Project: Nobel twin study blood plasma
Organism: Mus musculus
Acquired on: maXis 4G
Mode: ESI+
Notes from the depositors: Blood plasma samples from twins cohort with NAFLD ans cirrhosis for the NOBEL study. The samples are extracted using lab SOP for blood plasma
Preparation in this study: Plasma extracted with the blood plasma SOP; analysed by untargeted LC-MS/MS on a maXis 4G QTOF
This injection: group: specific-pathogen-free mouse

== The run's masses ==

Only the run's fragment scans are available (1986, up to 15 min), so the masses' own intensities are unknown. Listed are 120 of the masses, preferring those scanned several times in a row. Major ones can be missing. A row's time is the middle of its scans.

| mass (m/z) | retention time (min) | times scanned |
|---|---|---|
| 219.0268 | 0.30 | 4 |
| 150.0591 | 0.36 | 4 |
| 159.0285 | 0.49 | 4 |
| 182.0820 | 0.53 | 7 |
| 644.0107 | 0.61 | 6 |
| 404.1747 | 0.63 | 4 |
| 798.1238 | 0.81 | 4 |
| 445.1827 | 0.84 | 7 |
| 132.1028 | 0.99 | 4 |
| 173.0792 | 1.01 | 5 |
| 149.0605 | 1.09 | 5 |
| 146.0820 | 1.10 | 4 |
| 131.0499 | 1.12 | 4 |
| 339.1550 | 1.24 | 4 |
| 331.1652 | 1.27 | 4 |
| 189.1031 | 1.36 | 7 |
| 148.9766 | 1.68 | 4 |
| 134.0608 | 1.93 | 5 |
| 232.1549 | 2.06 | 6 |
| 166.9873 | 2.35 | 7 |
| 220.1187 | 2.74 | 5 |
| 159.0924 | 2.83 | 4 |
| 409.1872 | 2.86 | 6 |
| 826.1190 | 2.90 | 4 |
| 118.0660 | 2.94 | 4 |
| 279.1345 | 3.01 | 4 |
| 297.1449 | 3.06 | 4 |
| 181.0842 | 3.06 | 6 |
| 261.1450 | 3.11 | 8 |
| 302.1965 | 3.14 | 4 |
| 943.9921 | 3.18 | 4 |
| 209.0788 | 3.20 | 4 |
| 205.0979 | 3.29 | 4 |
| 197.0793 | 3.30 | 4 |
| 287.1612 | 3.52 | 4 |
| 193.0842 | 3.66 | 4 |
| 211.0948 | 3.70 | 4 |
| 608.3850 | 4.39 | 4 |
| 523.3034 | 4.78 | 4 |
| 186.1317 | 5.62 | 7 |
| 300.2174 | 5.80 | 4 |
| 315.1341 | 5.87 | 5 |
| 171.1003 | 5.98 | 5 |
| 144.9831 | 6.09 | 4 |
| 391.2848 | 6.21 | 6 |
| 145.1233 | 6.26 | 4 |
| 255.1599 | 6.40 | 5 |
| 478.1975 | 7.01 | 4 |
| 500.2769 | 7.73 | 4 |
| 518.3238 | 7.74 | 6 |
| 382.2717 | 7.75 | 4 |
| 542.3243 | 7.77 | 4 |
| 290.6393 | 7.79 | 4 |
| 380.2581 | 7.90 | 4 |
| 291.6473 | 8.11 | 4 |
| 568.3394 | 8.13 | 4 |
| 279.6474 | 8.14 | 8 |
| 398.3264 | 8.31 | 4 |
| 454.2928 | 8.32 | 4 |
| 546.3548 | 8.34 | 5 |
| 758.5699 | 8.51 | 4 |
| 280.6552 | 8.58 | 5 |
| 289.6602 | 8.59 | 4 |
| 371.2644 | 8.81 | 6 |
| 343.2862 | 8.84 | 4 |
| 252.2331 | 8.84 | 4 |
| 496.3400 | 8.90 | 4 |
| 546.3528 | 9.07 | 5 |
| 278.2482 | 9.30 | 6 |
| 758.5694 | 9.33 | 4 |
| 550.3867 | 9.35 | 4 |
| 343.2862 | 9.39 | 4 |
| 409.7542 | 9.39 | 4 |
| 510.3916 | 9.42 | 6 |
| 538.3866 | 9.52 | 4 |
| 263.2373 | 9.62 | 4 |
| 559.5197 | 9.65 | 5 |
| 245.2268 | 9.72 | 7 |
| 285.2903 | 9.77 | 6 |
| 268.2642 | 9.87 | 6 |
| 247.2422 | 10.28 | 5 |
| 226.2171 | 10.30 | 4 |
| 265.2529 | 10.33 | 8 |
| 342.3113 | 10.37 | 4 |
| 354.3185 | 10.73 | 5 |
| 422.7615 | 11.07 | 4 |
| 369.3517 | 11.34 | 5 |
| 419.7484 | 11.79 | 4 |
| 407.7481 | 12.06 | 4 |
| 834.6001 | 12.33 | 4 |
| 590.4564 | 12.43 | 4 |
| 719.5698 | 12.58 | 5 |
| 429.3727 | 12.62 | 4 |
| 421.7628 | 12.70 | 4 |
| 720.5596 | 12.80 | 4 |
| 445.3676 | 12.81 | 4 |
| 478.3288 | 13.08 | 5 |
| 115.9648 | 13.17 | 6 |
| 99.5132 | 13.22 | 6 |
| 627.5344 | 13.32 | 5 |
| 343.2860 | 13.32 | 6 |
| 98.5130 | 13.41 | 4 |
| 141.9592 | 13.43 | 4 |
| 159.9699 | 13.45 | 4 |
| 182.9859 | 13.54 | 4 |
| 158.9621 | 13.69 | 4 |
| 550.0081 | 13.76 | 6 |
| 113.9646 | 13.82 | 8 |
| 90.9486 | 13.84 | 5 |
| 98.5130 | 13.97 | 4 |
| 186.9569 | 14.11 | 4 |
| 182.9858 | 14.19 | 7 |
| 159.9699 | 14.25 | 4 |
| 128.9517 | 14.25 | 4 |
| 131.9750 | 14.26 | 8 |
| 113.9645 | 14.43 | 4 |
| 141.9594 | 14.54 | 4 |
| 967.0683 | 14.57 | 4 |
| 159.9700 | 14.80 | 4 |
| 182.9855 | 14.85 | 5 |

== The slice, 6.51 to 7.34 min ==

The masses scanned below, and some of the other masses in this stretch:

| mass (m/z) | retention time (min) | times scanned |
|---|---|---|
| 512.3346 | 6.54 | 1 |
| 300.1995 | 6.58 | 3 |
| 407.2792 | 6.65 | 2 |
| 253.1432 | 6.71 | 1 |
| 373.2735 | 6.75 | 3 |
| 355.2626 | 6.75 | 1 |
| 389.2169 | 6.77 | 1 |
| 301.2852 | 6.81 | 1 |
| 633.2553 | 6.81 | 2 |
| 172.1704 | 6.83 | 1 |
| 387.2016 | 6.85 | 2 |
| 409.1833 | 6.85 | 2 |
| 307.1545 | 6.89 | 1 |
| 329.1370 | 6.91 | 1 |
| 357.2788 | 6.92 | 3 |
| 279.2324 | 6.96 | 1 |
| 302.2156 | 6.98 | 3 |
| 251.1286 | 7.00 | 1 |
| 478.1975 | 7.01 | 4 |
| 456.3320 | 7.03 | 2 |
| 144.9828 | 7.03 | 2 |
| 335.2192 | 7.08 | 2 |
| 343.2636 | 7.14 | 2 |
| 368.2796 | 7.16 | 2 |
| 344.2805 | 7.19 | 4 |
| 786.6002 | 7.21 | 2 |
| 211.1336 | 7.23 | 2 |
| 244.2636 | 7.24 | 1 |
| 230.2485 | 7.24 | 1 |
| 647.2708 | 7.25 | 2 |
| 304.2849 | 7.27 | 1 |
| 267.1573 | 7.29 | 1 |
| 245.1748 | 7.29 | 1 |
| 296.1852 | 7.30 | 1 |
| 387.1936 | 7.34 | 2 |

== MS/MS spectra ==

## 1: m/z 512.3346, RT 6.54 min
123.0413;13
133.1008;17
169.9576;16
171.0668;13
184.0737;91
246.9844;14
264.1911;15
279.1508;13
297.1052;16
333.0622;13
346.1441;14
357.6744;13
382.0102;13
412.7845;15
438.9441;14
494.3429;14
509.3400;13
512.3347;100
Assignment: Best ion formula, uncertain: C24H51NO8P+. Some main peaks are unassigned, so the spectrum may be mixed.

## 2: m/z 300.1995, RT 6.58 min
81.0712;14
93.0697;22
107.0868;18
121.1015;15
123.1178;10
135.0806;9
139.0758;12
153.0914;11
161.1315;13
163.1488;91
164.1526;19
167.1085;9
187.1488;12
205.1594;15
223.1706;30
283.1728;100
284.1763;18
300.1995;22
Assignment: Best ion formula, uncertain: C16H30NO2S+.
Assigned peaks: 81.0712 C6H9+ | 93.0697 C7H9+ | 107.0868 C8H11+ (C8H19NO2S lost) | 121.1015 C9H13+ (C7H17NO2S lost) | 123.1178 C9H15+ (C7H15NO2S lost) | 135.0806 C9H11O+ | 139.0758 C8H11O2+ (C8H19NS lost) | 153.0914 C9H13O2+ (C7H17NS lost) | 163.1488 C12H19+ (C4H11NO2S lost) | 167.1085 C10H15O2+ (C6H15NS lost) | 187.1488 C14H19+ | 205.1594 C14H21O+ | 223.1706 C14H23O2+ (C2H7NS lost) | 283.1728 C16H27O2S+ (NH3 lost) | 300.1995 precursor

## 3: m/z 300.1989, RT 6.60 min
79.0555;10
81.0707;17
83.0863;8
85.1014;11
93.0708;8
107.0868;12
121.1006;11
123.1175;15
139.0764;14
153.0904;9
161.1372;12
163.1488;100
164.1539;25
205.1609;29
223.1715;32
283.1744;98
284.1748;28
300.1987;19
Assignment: Composition C16H30NO2S+; not identified further.
Assigned peaks: 79.0555 C6H7+ | 81.0707 C6H9+ | 83.0863 C6H11+ | 85.1014 C6H13+ | 93.0708 C7H9+ | 107.0868 C8H11+ (C8H19NO2S lost) | 123.1175 C9H15+ (C7H15NO2S lost) | 139.0764 C8H11O2+ (C8H19NS lost) | 161.1372 C9H21S+ (C7H9NO2 lost) | 163.1488 C12H19+ (C4H11NO2S lost) | 223.1715 C14H23O2+ (C2H7NS lost) | 283.1744 C16H27O2S+ (NH3 lost) | 300.1987 precursor

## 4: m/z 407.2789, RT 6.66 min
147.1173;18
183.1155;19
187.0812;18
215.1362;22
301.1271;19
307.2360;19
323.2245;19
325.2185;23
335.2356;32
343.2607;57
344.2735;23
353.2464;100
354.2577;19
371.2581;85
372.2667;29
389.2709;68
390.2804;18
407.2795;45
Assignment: C24H39O5+; most likely C24H38O5 as [M+H]+. No structure assigned.

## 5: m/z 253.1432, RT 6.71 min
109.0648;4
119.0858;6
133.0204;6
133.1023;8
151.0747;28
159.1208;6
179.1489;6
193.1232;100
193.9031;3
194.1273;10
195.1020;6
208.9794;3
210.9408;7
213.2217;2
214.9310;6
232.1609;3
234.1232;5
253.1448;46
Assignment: Best ion formula, uncertain: C14H21O4+. A better scan would help confirm this.
Assigned peaks: 109.0648 C7H9O+ (C7H12O3 lost) | 119.0858 C9H11+ (C5H10O4 lost) | 133.1023 C10H13+ (C4H8O4 lost) | 193.1232 C12H17O2+ (C2H4O2 lost) | 195.1020 C11H15O3+ (C3H6O lost) | 253.1448 precursor
Structure candidates for C14H20O4 [M+H]+, most likely first: 8% dimethyl adamantane-1,3-dicarboxylate, COC(=O)C12CC3CC(C1)CC(C(=O)OC)(C3)C2 | 3% 3-(2,4-dimethoxyphenyl)-4-methylpentanoic acid, COc1ccc(C(CC(=O)O)C(C)C)c(OC)c1 | 89% none of these

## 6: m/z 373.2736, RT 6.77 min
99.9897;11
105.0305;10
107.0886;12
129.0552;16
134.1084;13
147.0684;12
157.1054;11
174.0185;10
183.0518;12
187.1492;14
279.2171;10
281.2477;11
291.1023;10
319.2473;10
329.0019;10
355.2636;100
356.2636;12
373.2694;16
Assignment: Composition C24H37O3+; not identified further. Likely class: Steroids and steroid derivatives.
Assigned peaks: 129.0552 C6H9O3+ | 187.1492 C14H19+ (C10H18O3 lost) | 281.2477 C18H33O2+ (C6H4O lost) | 355.2636 C24H35O2+ (H2O lost)

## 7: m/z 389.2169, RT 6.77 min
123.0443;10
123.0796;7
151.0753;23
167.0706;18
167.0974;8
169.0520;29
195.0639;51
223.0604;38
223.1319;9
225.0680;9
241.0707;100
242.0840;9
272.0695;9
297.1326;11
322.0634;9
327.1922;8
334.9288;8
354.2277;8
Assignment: Best ion formula, uncertain: C19H33O8+. Some main peaks are unassigned, so the spectrum may be mixed.

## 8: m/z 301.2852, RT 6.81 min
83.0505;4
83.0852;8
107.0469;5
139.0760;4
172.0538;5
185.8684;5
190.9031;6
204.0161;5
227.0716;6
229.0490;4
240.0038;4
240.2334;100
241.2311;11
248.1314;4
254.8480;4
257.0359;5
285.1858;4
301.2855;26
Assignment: Best ion formula, uncertain: C17H37N2O2+.
Assigned peaks: 83.0505 C5H7O+ | 83.0852 C6H11+ | 240.2334 C15H30NO+ (C2H7NO lost) | 301.2855 precursor
Structure candidates for C17H36N2O2 [M+H]+, most likely first: 39% lauramidopropyl dimethylamine oxide, CCCCCCCCCCCC(=O)NCCC[N+](C)(C)[O-] | 5% N-[3-(2-hydroxyethylamino)propyl]dodecanamide, CCCCCCCCCCCC(=O)NCCCNCCO | 56% none of these

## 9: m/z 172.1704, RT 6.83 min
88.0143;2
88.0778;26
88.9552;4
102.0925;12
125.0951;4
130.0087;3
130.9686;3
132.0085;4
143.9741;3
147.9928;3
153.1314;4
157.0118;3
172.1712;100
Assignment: Best ion formula, uncertain: C10H22NO+. May be an in-source fragment.

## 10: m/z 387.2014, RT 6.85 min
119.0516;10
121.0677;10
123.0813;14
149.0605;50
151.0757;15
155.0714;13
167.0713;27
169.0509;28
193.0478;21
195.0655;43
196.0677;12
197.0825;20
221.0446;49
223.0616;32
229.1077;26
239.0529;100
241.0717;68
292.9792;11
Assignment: By mass alone: 155.0714 C8H11O3+, 123.0813 C8H11O+. No formula scored well. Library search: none.

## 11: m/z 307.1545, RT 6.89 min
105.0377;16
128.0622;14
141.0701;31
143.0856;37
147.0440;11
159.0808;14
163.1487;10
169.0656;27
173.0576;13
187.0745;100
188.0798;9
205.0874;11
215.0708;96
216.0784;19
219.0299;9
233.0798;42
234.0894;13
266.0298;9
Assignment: C17H23O5+; most likely C17H22O5 as [M+H]+. No structure assigned.

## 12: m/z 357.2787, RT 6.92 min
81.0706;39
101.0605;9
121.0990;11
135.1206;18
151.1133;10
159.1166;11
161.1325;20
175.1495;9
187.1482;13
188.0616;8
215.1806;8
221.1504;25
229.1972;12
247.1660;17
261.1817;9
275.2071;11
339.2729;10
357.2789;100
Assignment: Composition C24H37O2+; not identified further.

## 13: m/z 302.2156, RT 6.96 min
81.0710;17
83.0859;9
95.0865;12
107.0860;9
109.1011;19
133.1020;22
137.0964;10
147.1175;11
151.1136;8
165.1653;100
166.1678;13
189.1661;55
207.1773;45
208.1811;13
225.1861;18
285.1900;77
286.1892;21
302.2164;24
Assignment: Composition C16H32NO2S+; not identified further.
Assigned peaks: 81.0710 C6H9+ | 83.0859 C6H11+ | 95.0865 C7H11+ | 107.0860 C8H11+ | 109.1011 C8H13+ (C8H19NO2S lost) | 133.1020 C10H13+ | 137.0964 C9H13O+ | 147.1175 C11H15+ | 165.1653 C12H21+ (C4H11NO2S lost) | 225.1861 C14H25O2+ (C2H7NS lost) | 285.1900 C16H29O2S+ (NH3 lost) | 302.2164 precursor

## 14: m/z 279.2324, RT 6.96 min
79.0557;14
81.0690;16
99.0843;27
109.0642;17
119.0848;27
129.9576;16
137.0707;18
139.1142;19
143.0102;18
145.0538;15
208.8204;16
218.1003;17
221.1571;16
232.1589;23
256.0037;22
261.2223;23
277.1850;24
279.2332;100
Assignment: Best ion formula, uncertain: C18H31O2+. Some main peaks are unassigned, so the spectrum may be mixed.

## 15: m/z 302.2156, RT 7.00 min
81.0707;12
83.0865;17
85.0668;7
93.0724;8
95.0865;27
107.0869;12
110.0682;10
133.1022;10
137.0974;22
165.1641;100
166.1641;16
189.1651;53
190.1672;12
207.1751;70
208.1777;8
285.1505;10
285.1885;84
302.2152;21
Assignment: Composition C16H32NO2S+; not identified further.
Assigned peaks: 81.0707 C6H9+ | 83.0865 C6H11+ | 95.0865 C7H11+ | 107.0869 C8H11+ | 133.1022 C10H13+ | 137.0974 C9H13O+ | 165.1641 C12H21+ (C4H11NO2S lost) | 189.1651 C14H21+ | 207.1751 C14H23O+ | 285.1885 C16H29O2S+ (NH3 lost) | 302.2152 precursor

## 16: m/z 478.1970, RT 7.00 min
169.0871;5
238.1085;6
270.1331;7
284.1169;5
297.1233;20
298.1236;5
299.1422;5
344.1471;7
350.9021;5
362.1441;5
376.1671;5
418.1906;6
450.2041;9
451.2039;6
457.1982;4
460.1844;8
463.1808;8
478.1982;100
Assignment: Best ion formula, uncertain: C26H28N3O6+. A better scan would help confirm this.
Assigned peaks: 169.0871 C9H13O3+ | 238.1085 C12H16NO4+ | 284.1169 C16H16N2O3+• | 297.1233 C14H19NO6+• | 298.1236 C21H16NO+ (C5H12N2O5 lost) | 299.1422 C17H19N2O3+ (C9H9NO3 lost) | 362.1441 C25H18N2O+• | 376.1671 C22H22N3O3+ (C4H6O3 lost) | 418.1906 C25H26N2O4+• | 450.2041 C25H28N3O5+ (CO lost) | 478.1982 precursor

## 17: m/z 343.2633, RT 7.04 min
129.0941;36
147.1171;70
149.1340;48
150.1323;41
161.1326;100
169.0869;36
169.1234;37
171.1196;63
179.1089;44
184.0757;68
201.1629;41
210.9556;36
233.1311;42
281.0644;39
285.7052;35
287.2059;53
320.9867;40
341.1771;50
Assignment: By mass alone: 169.1234 C10H17O2+, 161.1326 C12H17+, 149.1340 C11H17+, 147.1171 C11H15+. No formula scored well. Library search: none.

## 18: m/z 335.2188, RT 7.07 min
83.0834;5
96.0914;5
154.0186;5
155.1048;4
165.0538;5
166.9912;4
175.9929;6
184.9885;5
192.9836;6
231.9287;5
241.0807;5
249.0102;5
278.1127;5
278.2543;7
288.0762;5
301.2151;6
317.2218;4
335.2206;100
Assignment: Best ion formula, uncertain: C18H32NaO4+. A better scan would help confirm this.

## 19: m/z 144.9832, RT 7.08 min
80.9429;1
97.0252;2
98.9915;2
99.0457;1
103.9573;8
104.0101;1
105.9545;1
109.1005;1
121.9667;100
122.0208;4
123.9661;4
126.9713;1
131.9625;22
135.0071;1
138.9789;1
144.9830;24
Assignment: Likely inorganic or metal-containing ion.

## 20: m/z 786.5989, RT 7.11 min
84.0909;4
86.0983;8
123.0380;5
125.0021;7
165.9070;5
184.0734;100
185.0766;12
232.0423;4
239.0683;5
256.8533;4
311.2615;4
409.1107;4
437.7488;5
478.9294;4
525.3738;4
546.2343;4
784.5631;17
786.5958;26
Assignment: Lipid: PC 36:2 (C44H84NO8P, [M+H]+).
Assigned peaks: 184.0734 C5H15NO4P+ | 239.0683 C8H16O6P+ | 525.3738 C30H54O5P+ | 786.5958 precursor

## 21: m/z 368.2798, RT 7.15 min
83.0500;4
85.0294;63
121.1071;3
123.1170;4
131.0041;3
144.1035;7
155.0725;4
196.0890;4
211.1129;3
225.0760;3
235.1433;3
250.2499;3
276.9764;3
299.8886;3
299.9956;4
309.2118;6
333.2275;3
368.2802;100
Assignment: Composition C21H38NO4+; not identified further.
Assigned peaks: 83.0500 C5H7O+ | 85.0294 C4H5O2+ | 123.1170 C9H15+ | 144.1035 C7H14NO2+ | 368.2802 precursor

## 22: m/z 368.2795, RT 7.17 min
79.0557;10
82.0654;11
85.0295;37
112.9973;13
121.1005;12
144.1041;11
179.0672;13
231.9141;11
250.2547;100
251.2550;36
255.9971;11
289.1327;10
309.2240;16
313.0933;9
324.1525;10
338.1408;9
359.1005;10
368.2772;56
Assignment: By mass alone: 85.0295 C4H5O2+, 82.0654 C5H8N+. No formula scored well. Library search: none.

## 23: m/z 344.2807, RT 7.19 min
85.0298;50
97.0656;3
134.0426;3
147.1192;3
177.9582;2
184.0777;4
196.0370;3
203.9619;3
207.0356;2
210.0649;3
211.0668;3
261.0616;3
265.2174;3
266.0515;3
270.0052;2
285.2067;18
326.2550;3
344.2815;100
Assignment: Composition C19H38NO4+; not identified further.
Assigned peaks: 85.0298 C4H5O2+ | 97.0656 C6H9O+ | 265.2174 C17H29O2+ | 285.2067 C16H29O4+ (C3H9N lost) | 344.2815 precursor

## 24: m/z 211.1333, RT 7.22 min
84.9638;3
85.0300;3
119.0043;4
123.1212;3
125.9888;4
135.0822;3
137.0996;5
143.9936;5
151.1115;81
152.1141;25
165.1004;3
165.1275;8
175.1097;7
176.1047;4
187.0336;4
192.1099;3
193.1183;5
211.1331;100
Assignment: Composition C12H19O3+; not identified further. A better scan would help confirm this.

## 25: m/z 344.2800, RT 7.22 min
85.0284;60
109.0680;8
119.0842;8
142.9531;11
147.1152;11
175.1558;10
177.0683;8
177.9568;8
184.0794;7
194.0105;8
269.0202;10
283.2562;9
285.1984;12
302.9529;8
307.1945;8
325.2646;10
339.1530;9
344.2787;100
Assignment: By mass alone: 85.0284 C4H5O2+. No formula scored well. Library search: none.

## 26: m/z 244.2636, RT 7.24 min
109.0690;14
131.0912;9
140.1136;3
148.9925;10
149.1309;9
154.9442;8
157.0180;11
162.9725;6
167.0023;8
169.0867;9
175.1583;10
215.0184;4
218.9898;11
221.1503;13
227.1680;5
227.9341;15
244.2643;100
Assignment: Best ion formula, uncertain: C15H34NO+. A better scan would help confirm this.

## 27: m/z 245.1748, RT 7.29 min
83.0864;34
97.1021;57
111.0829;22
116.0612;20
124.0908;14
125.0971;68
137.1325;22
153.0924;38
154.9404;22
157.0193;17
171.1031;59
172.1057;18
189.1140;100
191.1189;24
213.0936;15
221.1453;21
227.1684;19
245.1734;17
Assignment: Composition C13H25O4+; not identified further.
Assigned peaks: 83.0864 C6H11+ (C7H14O4 lost) | 97.1021 C7H13+ (C6H12O4 lost) | 125.0971 C8H13O+ (C5H12O3 lost) | 137.1325 C10H17+ (C3H8O4 lost) | 171.1031 C9H15O3+ (C4H10O lost) | 189.1140 C9H17O4+ (C4H8 lost) | 245.1734 precursor

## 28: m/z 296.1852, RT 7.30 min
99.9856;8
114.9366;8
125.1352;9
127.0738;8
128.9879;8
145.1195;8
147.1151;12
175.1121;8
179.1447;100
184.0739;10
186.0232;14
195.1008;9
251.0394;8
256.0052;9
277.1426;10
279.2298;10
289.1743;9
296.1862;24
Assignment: Best ion formula, uncertain: C16H26NO4+.
Assigned peaks: 175.1121 C12H15O+ (C4H11NO3 lost) | 179.1447 C12H19O+ (C4H7NO3 lost) | 296.1862 precursor

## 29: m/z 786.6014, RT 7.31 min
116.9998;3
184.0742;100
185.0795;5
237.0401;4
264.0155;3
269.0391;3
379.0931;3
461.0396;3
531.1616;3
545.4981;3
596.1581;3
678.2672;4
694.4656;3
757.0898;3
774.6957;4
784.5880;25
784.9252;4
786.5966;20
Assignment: Level 3: PC 36:2 | C44H84NO8P | [M+H]+.
Assigned peaks: 184.0742 C5H15NO4P+ | 786.5966 precursor

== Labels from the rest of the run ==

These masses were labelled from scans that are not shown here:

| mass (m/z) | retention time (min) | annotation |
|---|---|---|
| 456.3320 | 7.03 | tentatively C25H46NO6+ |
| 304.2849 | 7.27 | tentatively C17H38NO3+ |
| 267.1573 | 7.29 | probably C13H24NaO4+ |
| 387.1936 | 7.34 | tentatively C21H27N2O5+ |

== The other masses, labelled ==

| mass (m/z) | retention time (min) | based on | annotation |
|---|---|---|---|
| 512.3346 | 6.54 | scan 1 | tentatively C24H51NO8P+ (the spectrum may be mixed) |
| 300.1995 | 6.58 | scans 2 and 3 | tentatively C16H30NO2S+ |
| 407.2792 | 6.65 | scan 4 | probably C24H38O5 [M+H]+ |
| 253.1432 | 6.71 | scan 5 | tentatively C14H21O4+ |
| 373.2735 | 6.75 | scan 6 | C24H37O3+ |
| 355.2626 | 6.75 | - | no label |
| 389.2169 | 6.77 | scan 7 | tentatively C19H33O8+ (the spectrum may be mixed) |
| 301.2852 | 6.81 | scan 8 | tentatively C17H37N2O2+ |
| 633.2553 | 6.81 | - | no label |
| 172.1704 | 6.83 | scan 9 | tentatively C10H22NO+ |
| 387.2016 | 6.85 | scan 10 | no label |
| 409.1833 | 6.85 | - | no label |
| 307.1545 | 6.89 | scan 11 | probably C17H22O5 [M+H]+ |
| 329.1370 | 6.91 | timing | probably [M+Na]+ of the molecule that gives 307.1545 (C17H22O5) |
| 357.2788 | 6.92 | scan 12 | probably C24H37O2+ |
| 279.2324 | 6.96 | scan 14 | tentatively C18H31O2+ (the spectrum may be mixed) |
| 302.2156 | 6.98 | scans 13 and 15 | C16H32NO2S+ |
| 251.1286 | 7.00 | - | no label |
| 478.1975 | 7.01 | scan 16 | tentatively C26H28N3O6+ |
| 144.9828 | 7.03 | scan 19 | probably an inorganic or metal-containing ion |
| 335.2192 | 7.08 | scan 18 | tentatively C18H32NaO4+ |
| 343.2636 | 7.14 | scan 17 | no label |
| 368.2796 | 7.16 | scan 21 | C21H38NO4+ |
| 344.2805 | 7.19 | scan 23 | C19H38NO4+ |
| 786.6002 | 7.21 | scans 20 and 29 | PC 36:2, C44H84NO8P [M+H]+ |
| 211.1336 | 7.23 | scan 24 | probably C12H19O3+ |
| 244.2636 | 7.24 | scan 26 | tentatively C15H34NO+ |
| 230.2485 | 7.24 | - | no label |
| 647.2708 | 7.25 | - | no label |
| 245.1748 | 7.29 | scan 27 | C13H25O4+ |
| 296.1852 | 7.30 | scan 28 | tentatively C16H26NO4+ |

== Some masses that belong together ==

- At 6.89 min, 2 masses probably come from one molecule, C17H22O5: 307.1545 [M+H]+ and 329.1370 [M+Na]+.